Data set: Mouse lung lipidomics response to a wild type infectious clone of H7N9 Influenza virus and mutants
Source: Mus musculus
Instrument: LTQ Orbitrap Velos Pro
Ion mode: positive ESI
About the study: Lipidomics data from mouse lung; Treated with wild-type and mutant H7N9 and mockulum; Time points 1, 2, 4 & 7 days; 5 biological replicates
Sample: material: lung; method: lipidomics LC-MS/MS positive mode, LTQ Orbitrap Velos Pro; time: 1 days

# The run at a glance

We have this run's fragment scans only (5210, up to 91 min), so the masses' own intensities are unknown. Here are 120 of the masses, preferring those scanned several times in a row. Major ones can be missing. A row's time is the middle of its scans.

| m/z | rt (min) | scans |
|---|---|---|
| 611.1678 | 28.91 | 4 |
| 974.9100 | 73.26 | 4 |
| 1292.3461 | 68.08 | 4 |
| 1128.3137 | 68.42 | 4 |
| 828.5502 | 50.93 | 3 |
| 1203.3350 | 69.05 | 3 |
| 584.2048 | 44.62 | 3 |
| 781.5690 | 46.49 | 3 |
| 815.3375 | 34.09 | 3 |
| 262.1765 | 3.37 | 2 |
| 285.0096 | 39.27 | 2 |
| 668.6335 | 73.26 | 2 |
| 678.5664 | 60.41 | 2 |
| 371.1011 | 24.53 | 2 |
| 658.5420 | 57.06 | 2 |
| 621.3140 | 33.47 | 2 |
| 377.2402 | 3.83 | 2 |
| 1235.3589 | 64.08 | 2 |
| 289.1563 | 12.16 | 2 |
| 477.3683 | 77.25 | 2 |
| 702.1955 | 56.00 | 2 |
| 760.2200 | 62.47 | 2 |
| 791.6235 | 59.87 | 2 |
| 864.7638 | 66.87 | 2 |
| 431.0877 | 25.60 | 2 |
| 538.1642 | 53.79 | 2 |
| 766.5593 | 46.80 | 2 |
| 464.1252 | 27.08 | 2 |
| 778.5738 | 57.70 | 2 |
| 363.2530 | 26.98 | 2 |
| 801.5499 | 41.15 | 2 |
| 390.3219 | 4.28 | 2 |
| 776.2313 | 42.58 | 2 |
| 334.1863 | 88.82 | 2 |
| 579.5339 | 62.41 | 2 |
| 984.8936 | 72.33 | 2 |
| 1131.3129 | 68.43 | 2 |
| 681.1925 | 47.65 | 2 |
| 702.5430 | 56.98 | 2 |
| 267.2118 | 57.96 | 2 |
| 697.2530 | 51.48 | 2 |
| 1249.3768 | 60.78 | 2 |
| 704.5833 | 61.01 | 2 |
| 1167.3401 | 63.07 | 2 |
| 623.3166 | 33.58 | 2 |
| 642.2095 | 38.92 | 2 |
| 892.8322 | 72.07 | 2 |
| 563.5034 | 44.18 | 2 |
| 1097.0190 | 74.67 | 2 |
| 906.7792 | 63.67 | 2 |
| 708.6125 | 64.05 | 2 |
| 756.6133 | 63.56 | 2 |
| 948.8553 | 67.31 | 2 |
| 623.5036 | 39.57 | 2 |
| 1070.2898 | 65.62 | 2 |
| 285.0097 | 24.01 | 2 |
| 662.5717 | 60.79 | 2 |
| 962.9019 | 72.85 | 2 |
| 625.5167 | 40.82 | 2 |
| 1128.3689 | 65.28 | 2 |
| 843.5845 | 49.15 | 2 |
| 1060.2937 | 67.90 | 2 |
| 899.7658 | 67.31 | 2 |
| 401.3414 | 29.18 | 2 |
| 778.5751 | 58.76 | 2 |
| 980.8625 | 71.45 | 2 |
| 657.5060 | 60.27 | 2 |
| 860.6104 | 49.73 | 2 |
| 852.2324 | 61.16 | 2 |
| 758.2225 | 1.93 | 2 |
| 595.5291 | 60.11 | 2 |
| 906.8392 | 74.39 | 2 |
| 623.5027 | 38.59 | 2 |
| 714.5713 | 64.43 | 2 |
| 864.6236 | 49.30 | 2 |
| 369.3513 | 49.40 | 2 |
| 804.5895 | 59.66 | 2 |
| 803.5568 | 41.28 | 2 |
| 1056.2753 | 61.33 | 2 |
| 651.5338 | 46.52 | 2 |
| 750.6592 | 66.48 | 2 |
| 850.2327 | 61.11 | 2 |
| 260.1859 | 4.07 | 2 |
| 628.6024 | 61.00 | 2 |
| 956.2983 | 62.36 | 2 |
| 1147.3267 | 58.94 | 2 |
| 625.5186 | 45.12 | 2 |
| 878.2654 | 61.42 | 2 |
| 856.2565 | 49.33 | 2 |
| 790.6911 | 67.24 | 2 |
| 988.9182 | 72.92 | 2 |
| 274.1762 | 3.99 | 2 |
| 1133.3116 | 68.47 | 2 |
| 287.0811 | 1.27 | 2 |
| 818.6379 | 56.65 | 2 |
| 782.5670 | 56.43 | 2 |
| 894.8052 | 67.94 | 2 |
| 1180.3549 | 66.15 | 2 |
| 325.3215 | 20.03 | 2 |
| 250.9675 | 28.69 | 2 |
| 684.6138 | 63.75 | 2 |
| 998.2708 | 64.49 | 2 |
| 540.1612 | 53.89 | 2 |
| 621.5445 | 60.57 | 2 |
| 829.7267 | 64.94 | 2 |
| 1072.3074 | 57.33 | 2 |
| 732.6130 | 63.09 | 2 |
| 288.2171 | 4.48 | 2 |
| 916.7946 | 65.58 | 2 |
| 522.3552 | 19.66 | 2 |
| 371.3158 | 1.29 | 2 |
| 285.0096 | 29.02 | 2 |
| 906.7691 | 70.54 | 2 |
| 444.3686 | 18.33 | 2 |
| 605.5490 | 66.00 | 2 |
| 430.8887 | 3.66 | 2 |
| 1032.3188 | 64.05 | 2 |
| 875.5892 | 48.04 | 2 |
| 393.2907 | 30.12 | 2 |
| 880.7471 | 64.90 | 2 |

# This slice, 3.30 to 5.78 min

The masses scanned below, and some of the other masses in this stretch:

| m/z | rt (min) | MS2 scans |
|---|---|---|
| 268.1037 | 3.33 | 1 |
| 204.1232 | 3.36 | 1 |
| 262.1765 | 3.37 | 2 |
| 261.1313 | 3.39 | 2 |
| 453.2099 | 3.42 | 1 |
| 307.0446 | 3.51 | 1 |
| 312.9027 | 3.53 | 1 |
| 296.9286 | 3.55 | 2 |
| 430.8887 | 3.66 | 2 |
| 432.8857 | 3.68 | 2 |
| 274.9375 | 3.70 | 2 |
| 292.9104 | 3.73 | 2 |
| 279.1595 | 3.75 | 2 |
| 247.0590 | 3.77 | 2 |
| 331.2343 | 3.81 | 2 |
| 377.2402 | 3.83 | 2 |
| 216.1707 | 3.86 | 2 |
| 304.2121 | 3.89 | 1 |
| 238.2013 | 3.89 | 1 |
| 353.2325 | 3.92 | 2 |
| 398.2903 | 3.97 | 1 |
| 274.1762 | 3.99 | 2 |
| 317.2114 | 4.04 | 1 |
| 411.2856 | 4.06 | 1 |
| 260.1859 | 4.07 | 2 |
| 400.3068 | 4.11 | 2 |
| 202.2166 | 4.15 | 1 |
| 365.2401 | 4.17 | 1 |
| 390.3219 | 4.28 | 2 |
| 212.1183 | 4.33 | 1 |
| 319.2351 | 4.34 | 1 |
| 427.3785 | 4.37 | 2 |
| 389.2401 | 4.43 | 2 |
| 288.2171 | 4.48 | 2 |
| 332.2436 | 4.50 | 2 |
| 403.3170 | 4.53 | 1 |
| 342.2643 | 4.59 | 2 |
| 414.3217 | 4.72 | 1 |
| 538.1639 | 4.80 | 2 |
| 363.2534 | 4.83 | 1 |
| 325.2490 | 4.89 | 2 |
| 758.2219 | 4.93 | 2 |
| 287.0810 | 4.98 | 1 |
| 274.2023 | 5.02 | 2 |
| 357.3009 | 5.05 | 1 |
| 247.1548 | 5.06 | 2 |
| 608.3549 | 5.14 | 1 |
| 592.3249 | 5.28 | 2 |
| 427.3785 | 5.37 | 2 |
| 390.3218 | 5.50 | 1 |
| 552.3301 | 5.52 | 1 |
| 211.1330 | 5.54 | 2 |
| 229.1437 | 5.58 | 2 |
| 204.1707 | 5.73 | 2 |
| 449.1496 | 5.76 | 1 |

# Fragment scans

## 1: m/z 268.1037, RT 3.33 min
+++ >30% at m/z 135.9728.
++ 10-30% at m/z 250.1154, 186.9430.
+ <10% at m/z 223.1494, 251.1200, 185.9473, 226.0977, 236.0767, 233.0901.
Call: The ion is C10H14N5O4+. A better scan would help confirm this. Some main peaks are unassigned, so the spectrum may be mixed.

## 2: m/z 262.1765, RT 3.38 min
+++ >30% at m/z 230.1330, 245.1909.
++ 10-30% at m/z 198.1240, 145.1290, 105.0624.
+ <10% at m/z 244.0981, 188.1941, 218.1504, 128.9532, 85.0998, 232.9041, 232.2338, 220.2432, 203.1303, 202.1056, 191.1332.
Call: Best ion formula, uncertain: C11H24N3O4+. A better scan would help confirm this. Some main peaks are unassigned, so the spectrum may be mixed.

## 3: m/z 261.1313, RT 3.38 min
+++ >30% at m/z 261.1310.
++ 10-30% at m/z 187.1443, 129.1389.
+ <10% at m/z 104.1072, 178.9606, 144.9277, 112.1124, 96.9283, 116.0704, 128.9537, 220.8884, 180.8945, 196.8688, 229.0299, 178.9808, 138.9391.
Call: Best ion formula, uncertain: C10H22NaO6+. This ion alone may not settle the call.

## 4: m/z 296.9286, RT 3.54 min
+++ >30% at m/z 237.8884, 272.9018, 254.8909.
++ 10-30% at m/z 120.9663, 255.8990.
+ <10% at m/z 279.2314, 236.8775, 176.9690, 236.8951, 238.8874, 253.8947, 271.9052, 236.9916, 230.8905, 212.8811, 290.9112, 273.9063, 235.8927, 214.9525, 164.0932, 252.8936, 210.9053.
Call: Likely inorganic or metal-containing ion. (p = 0.80)

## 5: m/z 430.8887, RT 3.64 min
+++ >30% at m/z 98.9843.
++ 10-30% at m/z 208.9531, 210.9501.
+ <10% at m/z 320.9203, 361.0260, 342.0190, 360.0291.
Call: Likely inorganic or metal-containing ion. (p = 0.80)

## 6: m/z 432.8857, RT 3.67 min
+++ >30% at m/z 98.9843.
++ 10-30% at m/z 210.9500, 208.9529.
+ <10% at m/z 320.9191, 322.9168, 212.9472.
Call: Likely inorganic or metal-containing ion. (p = 0.80)

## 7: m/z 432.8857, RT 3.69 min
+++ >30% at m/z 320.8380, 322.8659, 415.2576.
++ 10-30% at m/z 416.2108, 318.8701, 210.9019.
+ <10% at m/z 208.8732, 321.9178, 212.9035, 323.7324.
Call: Likely inorganic or metal-containing ion. (p = 0.65)

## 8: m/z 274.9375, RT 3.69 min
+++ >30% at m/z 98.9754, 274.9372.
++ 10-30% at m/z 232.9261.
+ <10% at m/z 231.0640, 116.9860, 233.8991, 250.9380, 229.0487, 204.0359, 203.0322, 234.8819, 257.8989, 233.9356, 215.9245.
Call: Likely inorganic or metal-containing ion. (p = 0.80)

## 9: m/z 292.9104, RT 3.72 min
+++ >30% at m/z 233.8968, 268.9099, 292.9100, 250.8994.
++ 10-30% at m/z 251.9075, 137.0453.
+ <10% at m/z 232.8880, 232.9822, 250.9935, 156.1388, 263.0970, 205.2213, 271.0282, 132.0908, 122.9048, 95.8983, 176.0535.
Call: Likely inorganic or metal-containing ion. (p = 0.80)

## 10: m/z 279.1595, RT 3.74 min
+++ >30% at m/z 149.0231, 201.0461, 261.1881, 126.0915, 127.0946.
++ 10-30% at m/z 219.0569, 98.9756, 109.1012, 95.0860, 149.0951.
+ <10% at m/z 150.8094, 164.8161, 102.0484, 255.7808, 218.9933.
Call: Best ion formula, uncertain: C16H23O4+.

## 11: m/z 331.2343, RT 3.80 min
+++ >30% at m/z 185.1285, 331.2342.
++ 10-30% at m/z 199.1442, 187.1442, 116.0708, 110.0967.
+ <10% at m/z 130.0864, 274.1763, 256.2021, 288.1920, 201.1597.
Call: Candidate ion formulas, none certain: C15H31N4O4+ 0.71. The first would be C15H30N4O4 as [M+H]+. Under C15H31N4O4+: assigned ions: 288.1920 C13H26N3O4+, 274.1763 C12H24N3O4+, 256.2021 C13H26N3O2+, 199.1442 C10H19N2O2+, 187.1442 C9H19N2O2+, 185.1285 C9H17N2O2+, 130.0864 C6H12NO2+, 116.0708 C5H10NO2+, 110.0967 C7H12N+.

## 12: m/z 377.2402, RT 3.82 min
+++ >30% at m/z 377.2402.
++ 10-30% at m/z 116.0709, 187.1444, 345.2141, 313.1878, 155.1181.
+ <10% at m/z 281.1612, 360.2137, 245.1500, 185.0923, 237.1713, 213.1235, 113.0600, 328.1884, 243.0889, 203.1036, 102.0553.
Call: [M+H]+ of C16H32N4O6; best candidate, uncertain: COC(=O)NCCCNCCCCN(CCCNC(=O)OC)C(=O)OC. (p = 0.70).
Chance of each structure for C16H32N4O6 [M+H]+:
  COC(=O)NCCCNCCCCN(CCCNC(=O)OC)C(=O)OC, p=0.70
  other, p=0.30
Assigned peaks:
  377.2402 C16H33N4O6+ precursor
  360.2137 C16H30N3O6+ (NH3 lost)
  345.2141 C15H29N4O5+ (CH4O lost)
  313.1878 C14H25N4O4+
  281.1612 C13H21N4O3+
  245.1500 C11H21N2O4+ (C5H12N2O2 lost)
  213.1235 C10H17N2O3+ (C6H16N2O3 lost)
  187.1444 C9H19N2O2+ (C7H14N2O4 lost)
  185.0923 C8H13N2O3+ (C8H20N2O3 lost)
  155.1181 C8H15N2O+
  116.0709 C5H10NO2+

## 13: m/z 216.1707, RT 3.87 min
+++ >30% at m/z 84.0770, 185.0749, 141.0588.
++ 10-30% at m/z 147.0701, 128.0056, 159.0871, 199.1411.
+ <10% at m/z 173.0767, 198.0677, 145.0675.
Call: The ion is C10H22N3O2+. A better scan would help confirm this. Some main peaks are unassigned, so the spectrum may be mixed.

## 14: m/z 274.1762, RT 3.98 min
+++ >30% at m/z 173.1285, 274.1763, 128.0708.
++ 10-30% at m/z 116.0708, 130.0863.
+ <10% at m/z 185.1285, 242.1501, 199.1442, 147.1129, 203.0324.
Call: Best ion formula, uncertain: C12H24N3O4+. (p = 0.80).
Assigned peaks:
  274.1763 C12H24N3O4+ precursor
  242.1501 C11H20N3O3+ (CH4O lost)
  185.1285 C9H17N2O2+ (C3H7NO2 lost)
  173.1285 C8H17N2O2+ (C4H7NO2 lost)
  130.0863 C6H12NO2+ (C6H12N2O2 lost)
  128.0708 C6H10NO2+ (C6H14N2O2 lost)
  116.0708 C5H10NO2+ (C7H14N2O2 lost)

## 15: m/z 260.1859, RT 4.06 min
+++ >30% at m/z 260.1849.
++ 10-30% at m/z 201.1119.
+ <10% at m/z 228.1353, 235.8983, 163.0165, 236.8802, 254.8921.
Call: Best ion formula, uncertain: C13H26NO4+. (p = 0.50).
Assigned peaks:
  260.1849 C13H26NO4+ precursor
  201.1119 C10H17O4+ (C3H9N lost)

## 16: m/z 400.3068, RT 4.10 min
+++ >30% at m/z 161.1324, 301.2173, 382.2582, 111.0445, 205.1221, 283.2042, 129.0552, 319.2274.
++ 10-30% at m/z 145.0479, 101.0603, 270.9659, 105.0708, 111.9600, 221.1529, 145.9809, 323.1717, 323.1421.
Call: Low-mass fragments fit 161.1324 C12H17+, 129.0552 C6H9O3+, 111.0445 C6H7O2+, 105.0708 C8H9+, 101.0603 C5H9O2+.

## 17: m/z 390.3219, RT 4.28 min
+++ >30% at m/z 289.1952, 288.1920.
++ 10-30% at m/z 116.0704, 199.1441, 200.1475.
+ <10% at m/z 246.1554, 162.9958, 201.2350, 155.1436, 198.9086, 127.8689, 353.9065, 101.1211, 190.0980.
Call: Low-mass fragments fit 155.1436 C10H19O+, 116.0704 C5H10NO2+.

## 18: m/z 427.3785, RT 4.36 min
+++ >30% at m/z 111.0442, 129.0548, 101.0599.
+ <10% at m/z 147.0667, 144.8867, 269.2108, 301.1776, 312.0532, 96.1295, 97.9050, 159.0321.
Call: C26H51O4+; most likely C26H50O4 as [M+H]+. No structure assigned. (p = 0.99).
Chance of each structure for C26H50O4 [M+H]+:
  bis(8-methylnonyl) hexanedioate, CC(C)CCCCCCCOC(=O)CCCCC(=O)OCCCCCCCC(C)C, p=0.21
  didecyl hexanedioate, CCCCCCCCCCOC(=O)CCCCC(=O)OCCCCCCCCCC, p=0.08
  bis(5-methyl-2-propan-2-ylhexyl) hexanedioate, CC(C)CCC(COC(=O)CCCCC(=O)OCC(CCC(C)C)C(C)C)C(C)C, p=0.03
  other, p=0.68
Assigned peaks:
  269.2108 C16H29O3+ (C10H22O lost)
  129.0548 C6H9O3+
  111.0442 C6H7O2+
  101.0599 C5H9O2+

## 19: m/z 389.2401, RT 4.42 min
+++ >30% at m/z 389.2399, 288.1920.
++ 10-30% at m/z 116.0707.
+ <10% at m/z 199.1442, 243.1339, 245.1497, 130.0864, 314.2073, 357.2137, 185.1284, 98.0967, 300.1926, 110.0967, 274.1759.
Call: Low-mass fragments fit 130.0864 C6H12NO2+, 116.0707 C5H10NO2+. Candidate ion formulas, none certain: C17H33N4O6+ 0.11.

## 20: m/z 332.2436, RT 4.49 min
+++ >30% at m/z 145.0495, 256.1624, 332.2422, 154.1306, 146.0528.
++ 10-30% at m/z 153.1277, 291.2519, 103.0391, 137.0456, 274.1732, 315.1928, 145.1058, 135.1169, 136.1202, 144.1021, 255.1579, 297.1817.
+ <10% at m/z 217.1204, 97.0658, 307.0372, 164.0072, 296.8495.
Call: Tentatively the lipid CAR 10:0;O (C17H33NO5, [M+H]+).

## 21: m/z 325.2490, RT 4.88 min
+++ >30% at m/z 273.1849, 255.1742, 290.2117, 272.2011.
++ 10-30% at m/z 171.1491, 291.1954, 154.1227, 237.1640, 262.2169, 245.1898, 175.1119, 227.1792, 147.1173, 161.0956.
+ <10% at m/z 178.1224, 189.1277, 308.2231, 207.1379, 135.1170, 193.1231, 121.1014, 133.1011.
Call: Best ion formula, uncertain: C18H33N2O3+. The call may need more than this one scan. (p = 0.63).
Assigned peaks:
  308.2231 C18H30NO3+ (NH3 lost)
  290.2117 C18H28NO2+ (H2O + NH3 lost)
  272.2011 C18H26NO+ (2 H2O + NH3 lost)
  262.2169 C17H28NO+ (CH5NO2 lost)
  245.1898 C17H25O+
  227.1792 C17H23+
  207.1379 C13H19O2+ (C5H14N2O lost)
  193.1231 C12H17O2+ (C6H16N2O lost)
  178.1224 C11H16NO+ (C7H17NO2 lost)
  175.1119 C12H15O+
  171.1491 C9H19N2O+ (C9H14O2 lost)
  161.0956 C11H13O+
  154.1227 C9H16NO+ (C9H17NO2 lost)
  147.1173 C11H15+ (C7H18N2O3 lost)
  135.1170 C10H15+ (C8H18N2O3 lost)
  133.1011 C10H13+ (C8H20N2O3 lost)
  121.1014 C9H13+

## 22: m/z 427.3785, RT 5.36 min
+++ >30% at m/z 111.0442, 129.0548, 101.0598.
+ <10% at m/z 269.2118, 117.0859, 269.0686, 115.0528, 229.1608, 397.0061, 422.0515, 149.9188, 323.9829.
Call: C26H51O4+; most likely C26H50O4 as [M+H]+. No structure assigned. (p = 0.99). Likely class: Fatty Acyls.
Chance of each structure for C26H50O4 [M+H]+:
  bis(8-methylnonyl) hexanedioate, CC(C)CCCCCCCOC(=O)CCCCC(=O)OCCCCCCCC(C)C, p=0.21
  didecyl hexanedioate, CCCCCCCCCCOC(=O)CCCCC(=O)OCCCCCCCCCC, p=0.08
  bis(5-methyl-2-propan-2-ylhexyl) hexanedioate, CC(C)CCC(COC(=O)CCCCC(=O)OCC(CCC(C)C)C(C)C)C(C)C, p=0.03
  other, p=0.68
Assigned peaks:
  269.2118 C16H29O3+ (C10H22O lost)
  129.0548 C6H9O3+
  111.0442 C6H7O2+
  101.0598 C5H9O2+

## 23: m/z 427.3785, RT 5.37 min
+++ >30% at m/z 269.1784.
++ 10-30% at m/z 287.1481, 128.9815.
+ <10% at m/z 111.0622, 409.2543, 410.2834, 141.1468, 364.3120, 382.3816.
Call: The ion is C26H51O4+. A better scan would help confirm this. Some main peaks are unassigned, so the spectrum may be mixed.

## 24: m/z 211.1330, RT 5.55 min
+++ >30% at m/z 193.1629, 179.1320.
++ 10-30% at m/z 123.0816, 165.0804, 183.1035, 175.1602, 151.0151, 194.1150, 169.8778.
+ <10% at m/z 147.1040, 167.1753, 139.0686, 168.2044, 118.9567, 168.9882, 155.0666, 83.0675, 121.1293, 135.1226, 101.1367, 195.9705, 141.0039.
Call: The ion is C12H19O3+. A better scan would help confirm this. Some main peaks are unassigned, so the spectrum may be mixed.

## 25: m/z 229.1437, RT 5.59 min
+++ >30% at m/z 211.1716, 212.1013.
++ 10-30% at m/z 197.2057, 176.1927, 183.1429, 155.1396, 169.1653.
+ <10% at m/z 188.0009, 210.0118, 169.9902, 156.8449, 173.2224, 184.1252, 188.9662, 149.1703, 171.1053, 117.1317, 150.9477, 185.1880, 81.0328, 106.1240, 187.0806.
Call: Best ion formula, uncertain: C12H21O4+. This ion alone may not settle the call. Some main peaks are unassigned, so the spectrum may be mixed.

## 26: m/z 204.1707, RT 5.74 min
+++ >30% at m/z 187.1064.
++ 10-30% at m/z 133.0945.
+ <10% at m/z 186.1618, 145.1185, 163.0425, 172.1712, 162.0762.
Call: The ion is C9H22N3O2+. A better scan would help confirm this. Some main peaks are unassigned, so the spectrum may be mixed.

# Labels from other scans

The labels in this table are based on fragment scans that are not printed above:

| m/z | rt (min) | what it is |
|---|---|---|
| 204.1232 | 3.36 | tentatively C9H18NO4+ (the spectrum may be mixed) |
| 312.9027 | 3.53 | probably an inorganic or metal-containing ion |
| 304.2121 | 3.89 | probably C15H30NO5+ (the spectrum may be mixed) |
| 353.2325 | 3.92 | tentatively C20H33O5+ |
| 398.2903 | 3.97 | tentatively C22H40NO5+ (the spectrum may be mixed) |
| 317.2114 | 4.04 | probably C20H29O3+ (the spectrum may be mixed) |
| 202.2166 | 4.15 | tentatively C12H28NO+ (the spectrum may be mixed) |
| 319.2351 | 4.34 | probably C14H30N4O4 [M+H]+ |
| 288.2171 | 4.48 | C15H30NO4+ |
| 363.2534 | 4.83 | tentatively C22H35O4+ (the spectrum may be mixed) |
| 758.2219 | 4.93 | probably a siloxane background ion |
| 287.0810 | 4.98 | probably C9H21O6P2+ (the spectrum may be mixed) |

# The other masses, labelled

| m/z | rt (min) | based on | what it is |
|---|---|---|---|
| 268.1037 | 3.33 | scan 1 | probably C10H14N5O4+ (the spectrum may be mixed) |
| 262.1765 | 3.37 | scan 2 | tentatively C11H24N3O4+ (the spectrum may be mixed) |
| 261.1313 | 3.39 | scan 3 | tentatively C10H22NaO6+ |
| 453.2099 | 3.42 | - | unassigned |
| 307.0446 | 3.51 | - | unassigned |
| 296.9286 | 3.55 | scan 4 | probably an inorganic or metal-containing ion |
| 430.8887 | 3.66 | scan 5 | probably an inorganic or metal-containing ion |
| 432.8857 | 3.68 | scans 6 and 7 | probably an inorganic or metal-containing ion |
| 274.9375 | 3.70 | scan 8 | probably an inorganic or metal-containing ion |
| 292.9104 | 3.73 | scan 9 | probably an inorganic or metal-containing ion |
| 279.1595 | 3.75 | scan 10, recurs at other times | tentatively C16H23O4+ (perhaps background, or a peak's tail) |
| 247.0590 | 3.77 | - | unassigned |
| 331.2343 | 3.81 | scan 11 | unassigned |
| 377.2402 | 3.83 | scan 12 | tentatively COC(=O)NCCCNCCCCN(CCCNC(=O)OC)C(=O)OC, C16H32N4O6 [M+H]+ |
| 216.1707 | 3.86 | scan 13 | probably C10H22N3O2+ (the spectrum may be mixed) |
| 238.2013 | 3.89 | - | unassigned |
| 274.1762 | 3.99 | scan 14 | tentatively C12H24N3O4+ |
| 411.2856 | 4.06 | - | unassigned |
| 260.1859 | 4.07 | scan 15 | tentatively C13H26NO4+ |
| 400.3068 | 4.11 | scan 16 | unassigned |
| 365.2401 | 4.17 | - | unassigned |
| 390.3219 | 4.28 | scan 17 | unassigned |
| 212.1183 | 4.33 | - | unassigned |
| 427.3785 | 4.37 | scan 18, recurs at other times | probably C26H50O4 [M+H]+ (perhaps background, or a peak's tail) |
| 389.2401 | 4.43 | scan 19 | unassigned |
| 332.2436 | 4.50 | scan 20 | tentatively CAR 10:0;O, C17H33NO5 [M+H]+ |
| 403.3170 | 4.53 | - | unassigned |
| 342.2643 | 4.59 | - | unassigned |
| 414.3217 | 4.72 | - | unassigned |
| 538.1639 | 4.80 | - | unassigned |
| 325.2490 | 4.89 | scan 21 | tentatively C18H33N2O3+ |
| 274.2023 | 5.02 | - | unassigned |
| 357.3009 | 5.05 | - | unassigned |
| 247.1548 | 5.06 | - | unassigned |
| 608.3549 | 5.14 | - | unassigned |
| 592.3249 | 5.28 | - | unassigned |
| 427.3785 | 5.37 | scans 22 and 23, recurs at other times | probably C26H50O4 [M+H]+ (perhaps background, or a peak's tail) |
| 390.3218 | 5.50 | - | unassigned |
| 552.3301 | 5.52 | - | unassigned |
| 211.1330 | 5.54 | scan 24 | probably C12H19O3+ (the spectrum may be mixed) |
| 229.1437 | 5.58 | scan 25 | tentatively C12H21O4+ (the spectrum may be mixed) |
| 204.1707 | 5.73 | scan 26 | probably C9H22N3O2+ (the spectrum may be mixed) |
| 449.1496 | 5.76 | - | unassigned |